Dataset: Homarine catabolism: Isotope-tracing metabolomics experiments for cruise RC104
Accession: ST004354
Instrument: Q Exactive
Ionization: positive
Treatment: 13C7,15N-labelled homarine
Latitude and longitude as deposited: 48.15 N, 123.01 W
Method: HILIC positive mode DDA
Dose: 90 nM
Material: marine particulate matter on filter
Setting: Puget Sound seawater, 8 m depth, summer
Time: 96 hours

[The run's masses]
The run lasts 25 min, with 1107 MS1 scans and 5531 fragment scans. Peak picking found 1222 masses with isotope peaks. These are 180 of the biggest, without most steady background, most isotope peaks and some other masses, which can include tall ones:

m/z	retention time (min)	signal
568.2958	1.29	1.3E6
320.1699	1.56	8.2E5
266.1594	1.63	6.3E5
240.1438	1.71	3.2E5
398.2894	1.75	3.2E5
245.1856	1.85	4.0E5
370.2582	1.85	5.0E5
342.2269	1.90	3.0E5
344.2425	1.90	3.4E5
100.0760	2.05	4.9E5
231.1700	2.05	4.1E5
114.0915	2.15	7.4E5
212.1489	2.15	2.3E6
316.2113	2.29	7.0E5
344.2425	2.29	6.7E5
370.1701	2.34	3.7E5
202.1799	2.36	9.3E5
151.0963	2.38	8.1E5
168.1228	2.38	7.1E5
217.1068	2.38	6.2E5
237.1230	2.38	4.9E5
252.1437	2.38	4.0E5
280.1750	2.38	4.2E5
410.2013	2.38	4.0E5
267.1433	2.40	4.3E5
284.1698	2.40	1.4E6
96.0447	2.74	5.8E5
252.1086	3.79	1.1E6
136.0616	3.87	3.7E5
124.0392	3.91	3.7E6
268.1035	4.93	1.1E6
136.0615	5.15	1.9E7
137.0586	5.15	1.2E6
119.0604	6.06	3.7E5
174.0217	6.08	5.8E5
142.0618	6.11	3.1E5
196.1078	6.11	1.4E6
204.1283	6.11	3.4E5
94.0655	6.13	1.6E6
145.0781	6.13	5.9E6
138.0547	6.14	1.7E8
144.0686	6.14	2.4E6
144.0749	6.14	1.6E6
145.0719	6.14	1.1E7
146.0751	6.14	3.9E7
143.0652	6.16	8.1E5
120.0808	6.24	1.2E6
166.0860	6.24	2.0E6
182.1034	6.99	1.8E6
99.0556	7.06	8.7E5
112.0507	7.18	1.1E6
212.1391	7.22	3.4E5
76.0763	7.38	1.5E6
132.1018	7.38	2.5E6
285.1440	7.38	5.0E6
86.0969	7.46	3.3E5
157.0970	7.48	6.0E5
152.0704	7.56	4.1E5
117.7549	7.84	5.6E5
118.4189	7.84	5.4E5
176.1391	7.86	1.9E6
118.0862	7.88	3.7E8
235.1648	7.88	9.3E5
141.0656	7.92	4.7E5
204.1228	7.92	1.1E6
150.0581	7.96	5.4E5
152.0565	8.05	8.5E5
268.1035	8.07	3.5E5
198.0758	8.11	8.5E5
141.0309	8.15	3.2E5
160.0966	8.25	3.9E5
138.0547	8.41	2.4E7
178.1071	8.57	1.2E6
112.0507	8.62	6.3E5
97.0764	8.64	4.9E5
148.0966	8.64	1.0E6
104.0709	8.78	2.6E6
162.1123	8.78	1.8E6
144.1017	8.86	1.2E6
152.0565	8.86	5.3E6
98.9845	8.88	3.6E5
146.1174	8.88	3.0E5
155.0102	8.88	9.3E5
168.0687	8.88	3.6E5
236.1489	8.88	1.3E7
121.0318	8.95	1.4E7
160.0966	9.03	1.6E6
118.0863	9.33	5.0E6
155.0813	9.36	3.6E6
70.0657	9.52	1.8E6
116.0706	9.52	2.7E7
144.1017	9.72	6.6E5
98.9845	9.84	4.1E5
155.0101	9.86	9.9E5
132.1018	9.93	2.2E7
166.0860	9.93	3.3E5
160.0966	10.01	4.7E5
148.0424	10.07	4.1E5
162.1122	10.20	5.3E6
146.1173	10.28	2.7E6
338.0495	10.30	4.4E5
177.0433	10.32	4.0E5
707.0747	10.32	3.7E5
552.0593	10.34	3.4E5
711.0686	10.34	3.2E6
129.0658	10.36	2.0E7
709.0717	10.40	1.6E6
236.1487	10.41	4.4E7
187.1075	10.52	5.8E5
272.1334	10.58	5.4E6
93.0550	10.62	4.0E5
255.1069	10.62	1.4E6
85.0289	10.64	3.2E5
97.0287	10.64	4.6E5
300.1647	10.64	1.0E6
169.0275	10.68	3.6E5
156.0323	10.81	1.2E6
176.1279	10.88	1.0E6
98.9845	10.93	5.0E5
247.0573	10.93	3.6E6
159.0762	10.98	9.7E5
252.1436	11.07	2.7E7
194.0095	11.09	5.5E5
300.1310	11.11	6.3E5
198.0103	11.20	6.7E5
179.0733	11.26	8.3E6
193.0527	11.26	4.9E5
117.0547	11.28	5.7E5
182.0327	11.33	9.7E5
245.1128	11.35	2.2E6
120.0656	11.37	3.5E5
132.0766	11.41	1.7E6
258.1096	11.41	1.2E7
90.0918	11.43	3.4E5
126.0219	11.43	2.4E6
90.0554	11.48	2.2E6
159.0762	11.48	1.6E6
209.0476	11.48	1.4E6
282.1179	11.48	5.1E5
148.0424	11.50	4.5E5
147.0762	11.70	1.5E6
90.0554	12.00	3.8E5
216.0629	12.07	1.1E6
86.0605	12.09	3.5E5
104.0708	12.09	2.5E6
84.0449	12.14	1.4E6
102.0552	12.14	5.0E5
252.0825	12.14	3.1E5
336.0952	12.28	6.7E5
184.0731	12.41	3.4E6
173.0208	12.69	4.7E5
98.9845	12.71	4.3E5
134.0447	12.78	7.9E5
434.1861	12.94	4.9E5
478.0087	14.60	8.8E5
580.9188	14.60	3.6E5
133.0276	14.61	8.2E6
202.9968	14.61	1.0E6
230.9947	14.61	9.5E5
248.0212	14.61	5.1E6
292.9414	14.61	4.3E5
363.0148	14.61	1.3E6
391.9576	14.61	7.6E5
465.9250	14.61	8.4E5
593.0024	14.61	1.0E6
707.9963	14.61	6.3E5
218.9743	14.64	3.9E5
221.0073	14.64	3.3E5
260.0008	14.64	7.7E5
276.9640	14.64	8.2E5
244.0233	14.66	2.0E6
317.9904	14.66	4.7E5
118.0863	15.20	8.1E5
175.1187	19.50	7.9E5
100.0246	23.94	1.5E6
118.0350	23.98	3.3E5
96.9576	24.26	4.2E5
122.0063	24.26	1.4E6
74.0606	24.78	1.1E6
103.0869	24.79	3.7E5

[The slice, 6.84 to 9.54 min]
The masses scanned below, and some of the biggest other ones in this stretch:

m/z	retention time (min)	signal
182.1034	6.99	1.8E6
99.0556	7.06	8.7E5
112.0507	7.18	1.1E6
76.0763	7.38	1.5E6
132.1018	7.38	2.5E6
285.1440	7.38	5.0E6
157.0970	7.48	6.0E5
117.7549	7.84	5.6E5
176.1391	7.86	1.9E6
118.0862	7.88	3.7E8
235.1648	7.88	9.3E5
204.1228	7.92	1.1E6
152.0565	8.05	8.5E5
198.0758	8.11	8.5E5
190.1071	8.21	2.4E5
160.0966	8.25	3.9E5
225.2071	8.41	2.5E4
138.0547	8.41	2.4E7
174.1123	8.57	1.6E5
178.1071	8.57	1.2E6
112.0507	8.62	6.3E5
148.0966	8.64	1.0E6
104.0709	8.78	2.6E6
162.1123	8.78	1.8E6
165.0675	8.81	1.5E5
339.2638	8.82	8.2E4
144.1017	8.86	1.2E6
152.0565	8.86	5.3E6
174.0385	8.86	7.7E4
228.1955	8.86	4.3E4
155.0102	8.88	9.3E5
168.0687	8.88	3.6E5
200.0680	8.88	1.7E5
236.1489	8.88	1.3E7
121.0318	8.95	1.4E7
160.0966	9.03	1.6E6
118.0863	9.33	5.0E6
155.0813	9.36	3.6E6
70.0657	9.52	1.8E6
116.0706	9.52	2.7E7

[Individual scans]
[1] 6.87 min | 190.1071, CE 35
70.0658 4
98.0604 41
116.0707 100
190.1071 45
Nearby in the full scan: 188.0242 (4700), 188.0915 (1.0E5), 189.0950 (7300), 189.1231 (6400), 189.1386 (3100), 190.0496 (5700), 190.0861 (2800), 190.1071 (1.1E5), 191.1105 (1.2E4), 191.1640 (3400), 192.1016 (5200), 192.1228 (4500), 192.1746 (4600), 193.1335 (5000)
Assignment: Ion formula C8H16NO4+; adduct and structure open. Estimated probability 1.00. Class: Carboxylic acids and derivatives.
Assigned peaks:
- 190.1071 C8H16NO4+ precursor
- 116.0707 C5H10NO2+
- 98.0604 C5H8NO+
- 70.0658 C4H8N+

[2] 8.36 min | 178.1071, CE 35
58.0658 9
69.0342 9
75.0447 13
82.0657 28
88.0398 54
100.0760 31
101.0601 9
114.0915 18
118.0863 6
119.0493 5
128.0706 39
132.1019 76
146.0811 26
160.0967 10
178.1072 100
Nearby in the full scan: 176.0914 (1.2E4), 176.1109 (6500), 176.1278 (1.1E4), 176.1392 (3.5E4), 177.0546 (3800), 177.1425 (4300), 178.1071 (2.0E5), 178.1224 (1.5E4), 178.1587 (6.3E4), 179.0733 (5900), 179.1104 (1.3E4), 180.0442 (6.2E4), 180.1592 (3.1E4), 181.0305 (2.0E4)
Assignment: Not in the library, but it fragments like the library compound (CC(O)CNC(CO)C(=O)O) offset by +14.0157 = +CH2. (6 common, 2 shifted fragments) Likely C7H15NO4, observed as [M+H]+. The formula is firmer than the structure.
Assigned peaks:
- 178.1072 C7H16NO4+ precursor
- 160.0967 C7H14NO3+
- 146.0811 C6H12NO3+
- 132.1019 C6H14NO2+
- 128.0706 C6H10NO2+
- 118.0863 C5H12NO2+
- 114.0915 C6H12NO+
- 100.0760 C5H10NO+
- 88.0398 C3H6NO2+
- 82.0657 C5H8N+
- 58.0658 C3H8N+

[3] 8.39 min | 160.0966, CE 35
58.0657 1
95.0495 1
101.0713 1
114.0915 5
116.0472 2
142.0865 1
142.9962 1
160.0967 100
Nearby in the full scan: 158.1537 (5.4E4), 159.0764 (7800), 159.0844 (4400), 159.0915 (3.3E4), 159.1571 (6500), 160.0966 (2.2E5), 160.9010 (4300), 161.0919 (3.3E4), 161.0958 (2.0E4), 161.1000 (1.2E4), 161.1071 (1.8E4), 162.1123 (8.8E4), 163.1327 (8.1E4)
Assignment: Ion formula C7H14NO3+; adduct and structure open. Estimated probability 0.99.
Assigned peaks:
- 160.0967 C7H14NO3+ precursor
- 142.0865 C7H12NO2+
- 114.0915 C6H12NO+
- 95.0495 C6H7O+
- 58.0657 C3H8N+

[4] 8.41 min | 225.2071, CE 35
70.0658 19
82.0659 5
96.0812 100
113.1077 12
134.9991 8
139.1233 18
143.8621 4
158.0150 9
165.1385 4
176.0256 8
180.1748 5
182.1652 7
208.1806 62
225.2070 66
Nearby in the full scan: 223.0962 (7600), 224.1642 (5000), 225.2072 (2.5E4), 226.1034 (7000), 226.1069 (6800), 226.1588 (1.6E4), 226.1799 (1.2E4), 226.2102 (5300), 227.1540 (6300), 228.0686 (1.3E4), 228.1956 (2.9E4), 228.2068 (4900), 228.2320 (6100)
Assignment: Likely formula C12H24N4 ([M+H]+, ion C12H25N4+). Estimated probability 0.91.
Candidates for C12H24N4 [M+H]+, with the chance of each:
- CC1CC2NC(C)NC3NC(C)CC(N1)C23, p=0.14
- 5,12-dimethyl-1,4,8,11-tetrazacyclotetradeca-4,11-diene, CC1=NCCNCCC(C)=NCCNCC1, p=0.10
- CC1CC2NC(C)CC3NC(C)CC(N1)N32, p=0.04
- other, p=0.72
Assigned peaks:
- 225.2070 C12H25N4+ precursor
- 208.1806 C12H22N3+
- 182.1652 C10H20N3+
- 165.1385 C10H17N2+
- 139.1233 C8H15N2+
- 113.1077 C6H13N2+
- 96.0812 C6H10N+
- 82.0659 C5H8N+
- 70.0658 C4H8N+

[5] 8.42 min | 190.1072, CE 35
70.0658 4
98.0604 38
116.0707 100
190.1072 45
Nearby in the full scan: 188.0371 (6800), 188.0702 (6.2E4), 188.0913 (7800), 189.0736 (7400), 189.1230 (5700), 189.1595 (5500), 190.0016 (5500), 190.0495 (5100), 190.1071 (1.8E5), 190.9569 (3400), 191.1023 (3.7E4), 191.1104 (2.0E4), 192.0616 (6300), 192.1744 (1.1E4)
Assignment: Ion formula C8H16NO4+; adduct and structure open. Estimated probability 1.00.
Assigned peaks:
- 190.1072 C8H16NO4+ precursor
- 116.0707 C5H10NO2+
- 98.0604 C5H8NO+
- 70.0658 C4H8N+

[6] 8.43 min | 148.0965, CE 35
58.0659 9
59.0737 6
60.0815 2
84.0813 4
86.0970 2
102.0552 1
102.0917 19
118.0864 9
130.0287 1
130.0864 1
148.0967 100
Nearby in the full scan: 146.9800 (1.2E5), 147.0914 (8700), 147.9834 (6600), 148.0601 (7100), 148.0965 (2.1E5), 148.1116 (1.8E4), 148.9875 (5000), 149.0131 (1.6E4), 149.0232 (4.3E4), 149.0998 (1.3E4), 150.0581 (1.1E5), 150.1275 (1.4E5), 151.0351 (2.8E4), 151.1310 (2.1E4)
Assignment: Ion formula C6H14NO3+; adduct and structure open. Estimated probability 1.00.
Assigned peaks:
- 148.0967 C6H14NO3+ precursor
- 130.0864 C6H12NO2+
- 118.0864 C5H12NO2+
- 102.0917 C5H12NO+
- 102.0552 C4H8NO2+
- 86.0970 C5H12N+
- 84.0813 C5H10N+
- 60.0815 C3H10N+
- 58.0659 C3H8N+

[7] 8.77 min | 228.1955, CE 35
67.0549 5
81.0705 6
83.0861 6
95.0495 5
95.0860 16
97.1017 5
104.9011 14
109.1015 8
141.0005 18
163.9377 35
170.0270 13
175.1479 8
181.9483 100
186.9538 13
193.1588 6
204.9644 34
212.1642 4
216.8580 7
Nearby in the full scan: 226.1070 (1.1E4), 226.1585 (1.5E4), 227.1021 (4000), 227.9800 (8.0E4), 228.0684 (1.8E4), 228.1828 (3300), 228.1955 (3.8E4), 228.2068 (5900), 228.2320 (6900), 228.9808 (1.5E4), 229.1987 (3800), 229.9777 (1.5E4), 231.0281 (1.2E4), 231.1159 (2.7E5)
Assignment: Tentative composition C13H26NO2+. Much of the strong signal is not assigned to this ion. The spectrum may be mixed.

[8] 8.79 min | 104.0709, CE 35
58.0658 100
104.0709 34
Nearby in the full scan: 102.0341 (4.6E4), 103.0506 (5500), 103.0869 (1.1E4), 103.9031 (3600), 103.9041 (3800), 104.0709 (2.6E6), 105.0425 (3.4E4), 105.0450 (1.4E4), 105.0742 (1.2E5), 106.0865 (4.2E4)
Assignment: Tentatively 3-aminoisobutanoic acid, CC(CN)C(=O)O or a related isomer (C4H9NO2, [M+H]+). Estimated probability 0.58.
Candidates for C4H9NO2 [M+H]+, with the chance of each:
- 3-aminoisobutanoic acid, CC(CN)C(=O)O, p=0.18
- other, p=0.82
Assigned peaks:
- 104.0709 C4H10NO2+ precursor
- 58.0658 C3H8N+

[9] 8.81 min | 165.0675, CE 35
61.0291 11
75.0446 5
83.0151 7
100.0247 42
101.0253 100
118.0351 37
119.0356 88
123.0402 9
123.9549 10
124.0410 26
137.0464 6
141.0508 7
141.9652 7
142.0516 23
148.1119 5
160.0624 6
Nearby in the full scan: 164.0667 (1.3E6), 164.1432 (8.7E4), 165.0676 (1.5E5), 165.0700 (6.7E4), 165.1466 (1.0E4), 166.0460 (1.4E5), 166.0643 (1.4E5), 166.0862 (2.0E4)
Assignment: Formula: undetermined. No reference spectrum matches.

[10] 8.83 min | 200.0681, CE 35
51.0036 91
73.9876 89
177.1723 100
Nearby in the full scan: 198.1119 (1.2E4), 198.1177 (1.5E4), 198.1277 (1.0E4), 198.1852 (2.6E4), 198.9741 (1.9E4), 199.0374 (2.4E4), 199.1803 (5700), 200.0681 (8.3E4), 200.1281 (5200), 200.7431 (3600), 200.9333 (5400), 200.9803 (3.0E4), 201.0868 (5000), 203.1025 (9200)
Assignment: Ion formula C7H15KNO3+; adduct and structure open. Another ion of the same compound would help confirm this.

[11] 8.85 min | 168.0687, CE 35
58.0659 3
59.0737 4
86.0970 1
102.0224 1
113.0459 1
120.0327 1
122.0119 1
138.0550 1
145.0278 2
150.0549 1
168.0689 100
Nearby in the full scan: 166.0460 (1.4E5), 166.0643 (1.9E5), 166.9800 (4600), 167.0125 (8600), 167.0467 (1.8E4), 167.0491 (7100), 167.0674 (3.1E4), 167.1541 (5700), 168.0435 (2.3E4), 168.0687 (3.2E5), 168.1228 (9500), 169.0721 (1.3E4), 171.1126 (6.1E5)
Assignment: Tentatively trimethyl(2-sulfoethyl)azanium, C[N+](C)(C)CCS(=O)(=O)[O-] (C5H13NO3S, [M+H]+). Estimated probability 0.59.
Candidates for C5H13NO3S [M+H]+, with the chance of each:
- trimethyl(2-sulfoethyl)azanium, C[N+](C)(C)CCS(=O)(=O)[O-], p=0.59
- other, p=0.41
Assigned peaks:
- 168.0689 C5H14NO3S+ precursor
- 86.0970 C5H12N+
- 58.0659 C3H8N+

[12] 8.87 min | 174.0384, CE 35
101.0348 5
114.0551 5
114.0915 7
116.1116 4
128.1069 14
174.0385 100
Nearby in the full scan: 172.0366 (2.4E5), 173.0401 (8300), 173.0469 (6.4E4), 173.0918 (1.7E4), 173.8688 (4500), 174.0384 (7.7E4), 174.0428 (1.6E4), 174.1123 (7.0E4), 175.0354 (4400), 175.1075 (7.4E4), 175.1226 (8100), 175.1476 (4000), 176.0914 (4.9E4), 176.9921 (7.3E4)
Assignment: Ion formula C5H5N5NaO+; adduct and structure open. Another ion of the same compound would help confirm this. The spectrum may be mixed.

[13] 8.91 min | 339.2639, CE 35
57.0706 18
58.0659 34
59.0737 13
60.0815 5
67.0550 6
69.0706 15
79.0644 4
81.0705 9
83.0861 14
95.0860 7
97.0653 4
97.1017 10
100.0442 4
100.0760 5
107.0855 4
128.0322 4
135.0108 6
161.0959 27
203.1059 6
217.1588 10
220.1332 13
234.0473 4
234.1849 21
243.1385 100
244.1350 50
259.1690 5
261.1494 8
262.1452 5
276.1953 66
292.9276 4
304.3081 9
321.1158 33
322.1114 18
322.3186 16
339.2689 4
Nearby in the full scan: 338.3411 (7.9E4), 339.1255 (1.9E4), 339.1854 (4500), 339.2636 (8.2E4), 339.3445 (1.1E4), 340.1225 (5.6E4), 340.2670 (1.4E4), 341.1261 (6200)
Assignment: Low-mass fragments fit 161.0959 C11H13O+, 100.0760 C5H10NO+, 97.1017 C7H13+, 95.0860 C7H11+, 83.0861 C6H11+. Formula: undetermined. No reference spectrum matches.

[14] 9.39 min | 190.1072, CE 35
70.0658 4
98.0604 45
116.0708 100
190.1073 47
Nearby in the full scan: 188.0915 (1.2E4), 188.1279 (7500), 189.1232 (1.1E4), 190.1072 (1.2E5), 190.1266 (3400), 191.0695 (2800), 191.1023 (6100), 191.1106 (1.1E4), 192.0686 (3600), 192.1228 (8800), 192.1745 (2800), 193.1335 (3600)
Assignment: Ion formula C8H16NO4+; adduct and structure open. Estimated probability 1.00.
Assigned peaks:
- 190.1073 C8H16NO4+ precursor
- 116.0708 C5H10NO2+
- 98.0604 C5H8NO+
- 70.0658 C4H8N+

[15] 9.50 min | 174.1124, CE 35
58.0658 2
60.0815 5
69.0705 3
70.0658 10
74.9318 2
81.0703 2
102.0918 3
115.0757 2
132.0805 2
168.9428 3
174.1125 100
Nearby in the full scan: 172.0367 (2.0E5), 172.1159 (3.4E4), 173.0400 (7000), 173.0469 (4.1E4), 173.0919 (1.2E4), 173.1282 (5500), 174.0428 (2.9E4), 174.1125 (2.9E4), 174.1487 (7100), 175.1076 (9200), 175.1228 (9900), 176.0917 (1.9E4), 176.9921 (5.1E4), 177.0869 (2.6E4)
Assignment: Ion formula C8H16NO3+; adduct and structure open. Estimated probability 0.99.
Assigned peaks:
- 174.1125 C8H16NO3+ precursor
- 115.0757 C6H11O2+
- 102.0918 C5H12NO+
- 81.0703 C6H9+
- 70.0658 C4H8N+
- 69.0705 C5H9+
- 60.0815 C3H10N+
- 58.0658 C3H8N+

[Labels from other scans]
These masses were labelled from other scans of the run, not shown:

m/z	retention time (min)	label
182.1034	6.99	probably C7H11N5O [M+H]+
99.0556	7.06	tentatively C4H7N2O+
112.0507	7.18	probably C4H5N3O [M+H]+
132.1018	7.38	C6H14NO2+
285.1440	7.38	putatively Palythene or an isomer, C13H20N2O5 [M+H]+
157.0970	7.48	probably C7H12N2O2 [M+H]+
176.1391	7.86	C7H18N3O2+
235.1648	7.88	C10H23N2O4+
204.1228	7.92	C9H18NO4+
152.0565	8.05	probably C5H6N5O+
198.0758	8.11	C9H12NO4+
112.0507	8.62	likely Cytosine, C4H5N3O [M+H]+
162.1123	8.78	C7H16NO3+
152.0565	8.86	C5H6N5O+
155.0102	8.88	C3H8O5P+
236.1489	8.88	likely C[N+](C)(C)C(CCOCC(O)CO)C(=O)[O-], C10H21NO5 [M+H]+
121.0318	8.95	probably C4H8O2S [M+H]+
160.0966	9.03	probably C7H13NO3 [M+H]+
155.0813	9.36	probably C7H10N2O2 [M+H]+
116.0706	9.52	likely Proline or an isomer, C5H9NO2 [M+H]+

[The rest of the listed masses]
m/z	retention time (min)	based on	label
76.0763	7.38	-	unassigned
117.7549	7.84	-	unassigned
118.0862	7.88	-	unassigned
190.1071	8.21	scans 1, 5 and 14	C8H16NO4+
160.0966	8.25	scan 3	C7H14NO3+
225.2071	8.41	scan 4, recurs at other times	probably C12H24N4 [M+H]+ (perhaps background, or a peak's tail)
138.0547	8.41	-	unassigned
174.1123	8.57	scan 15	C8H16NO3+
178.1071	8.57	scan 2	probably C7H15NO4 [M+H]+
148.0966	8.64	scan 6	C6H14NO3+
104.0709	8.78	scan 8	tentatively 3-aminoisobutanoic acid or an isomer, C4H9NO2 [M+H]+
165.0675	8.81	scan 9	unassigned
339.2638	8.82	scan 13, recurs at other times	unassigned (perhaps background, or a peak's tail)
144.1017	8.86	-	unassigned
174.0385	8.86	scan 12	probably C5H5N5NaO+ (the spectrum may be mixed)
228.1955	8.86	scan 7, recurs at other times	tentatively C13H26NO2+ (the spectrum may be mixed) (perhaps background, or a peak's tail)
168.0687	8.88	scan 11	tentatively trimethyl(2-sulfoethyl)azanium, C5H13NO3S [M+H]+
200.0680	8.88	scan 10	probably C7H15KNO3+
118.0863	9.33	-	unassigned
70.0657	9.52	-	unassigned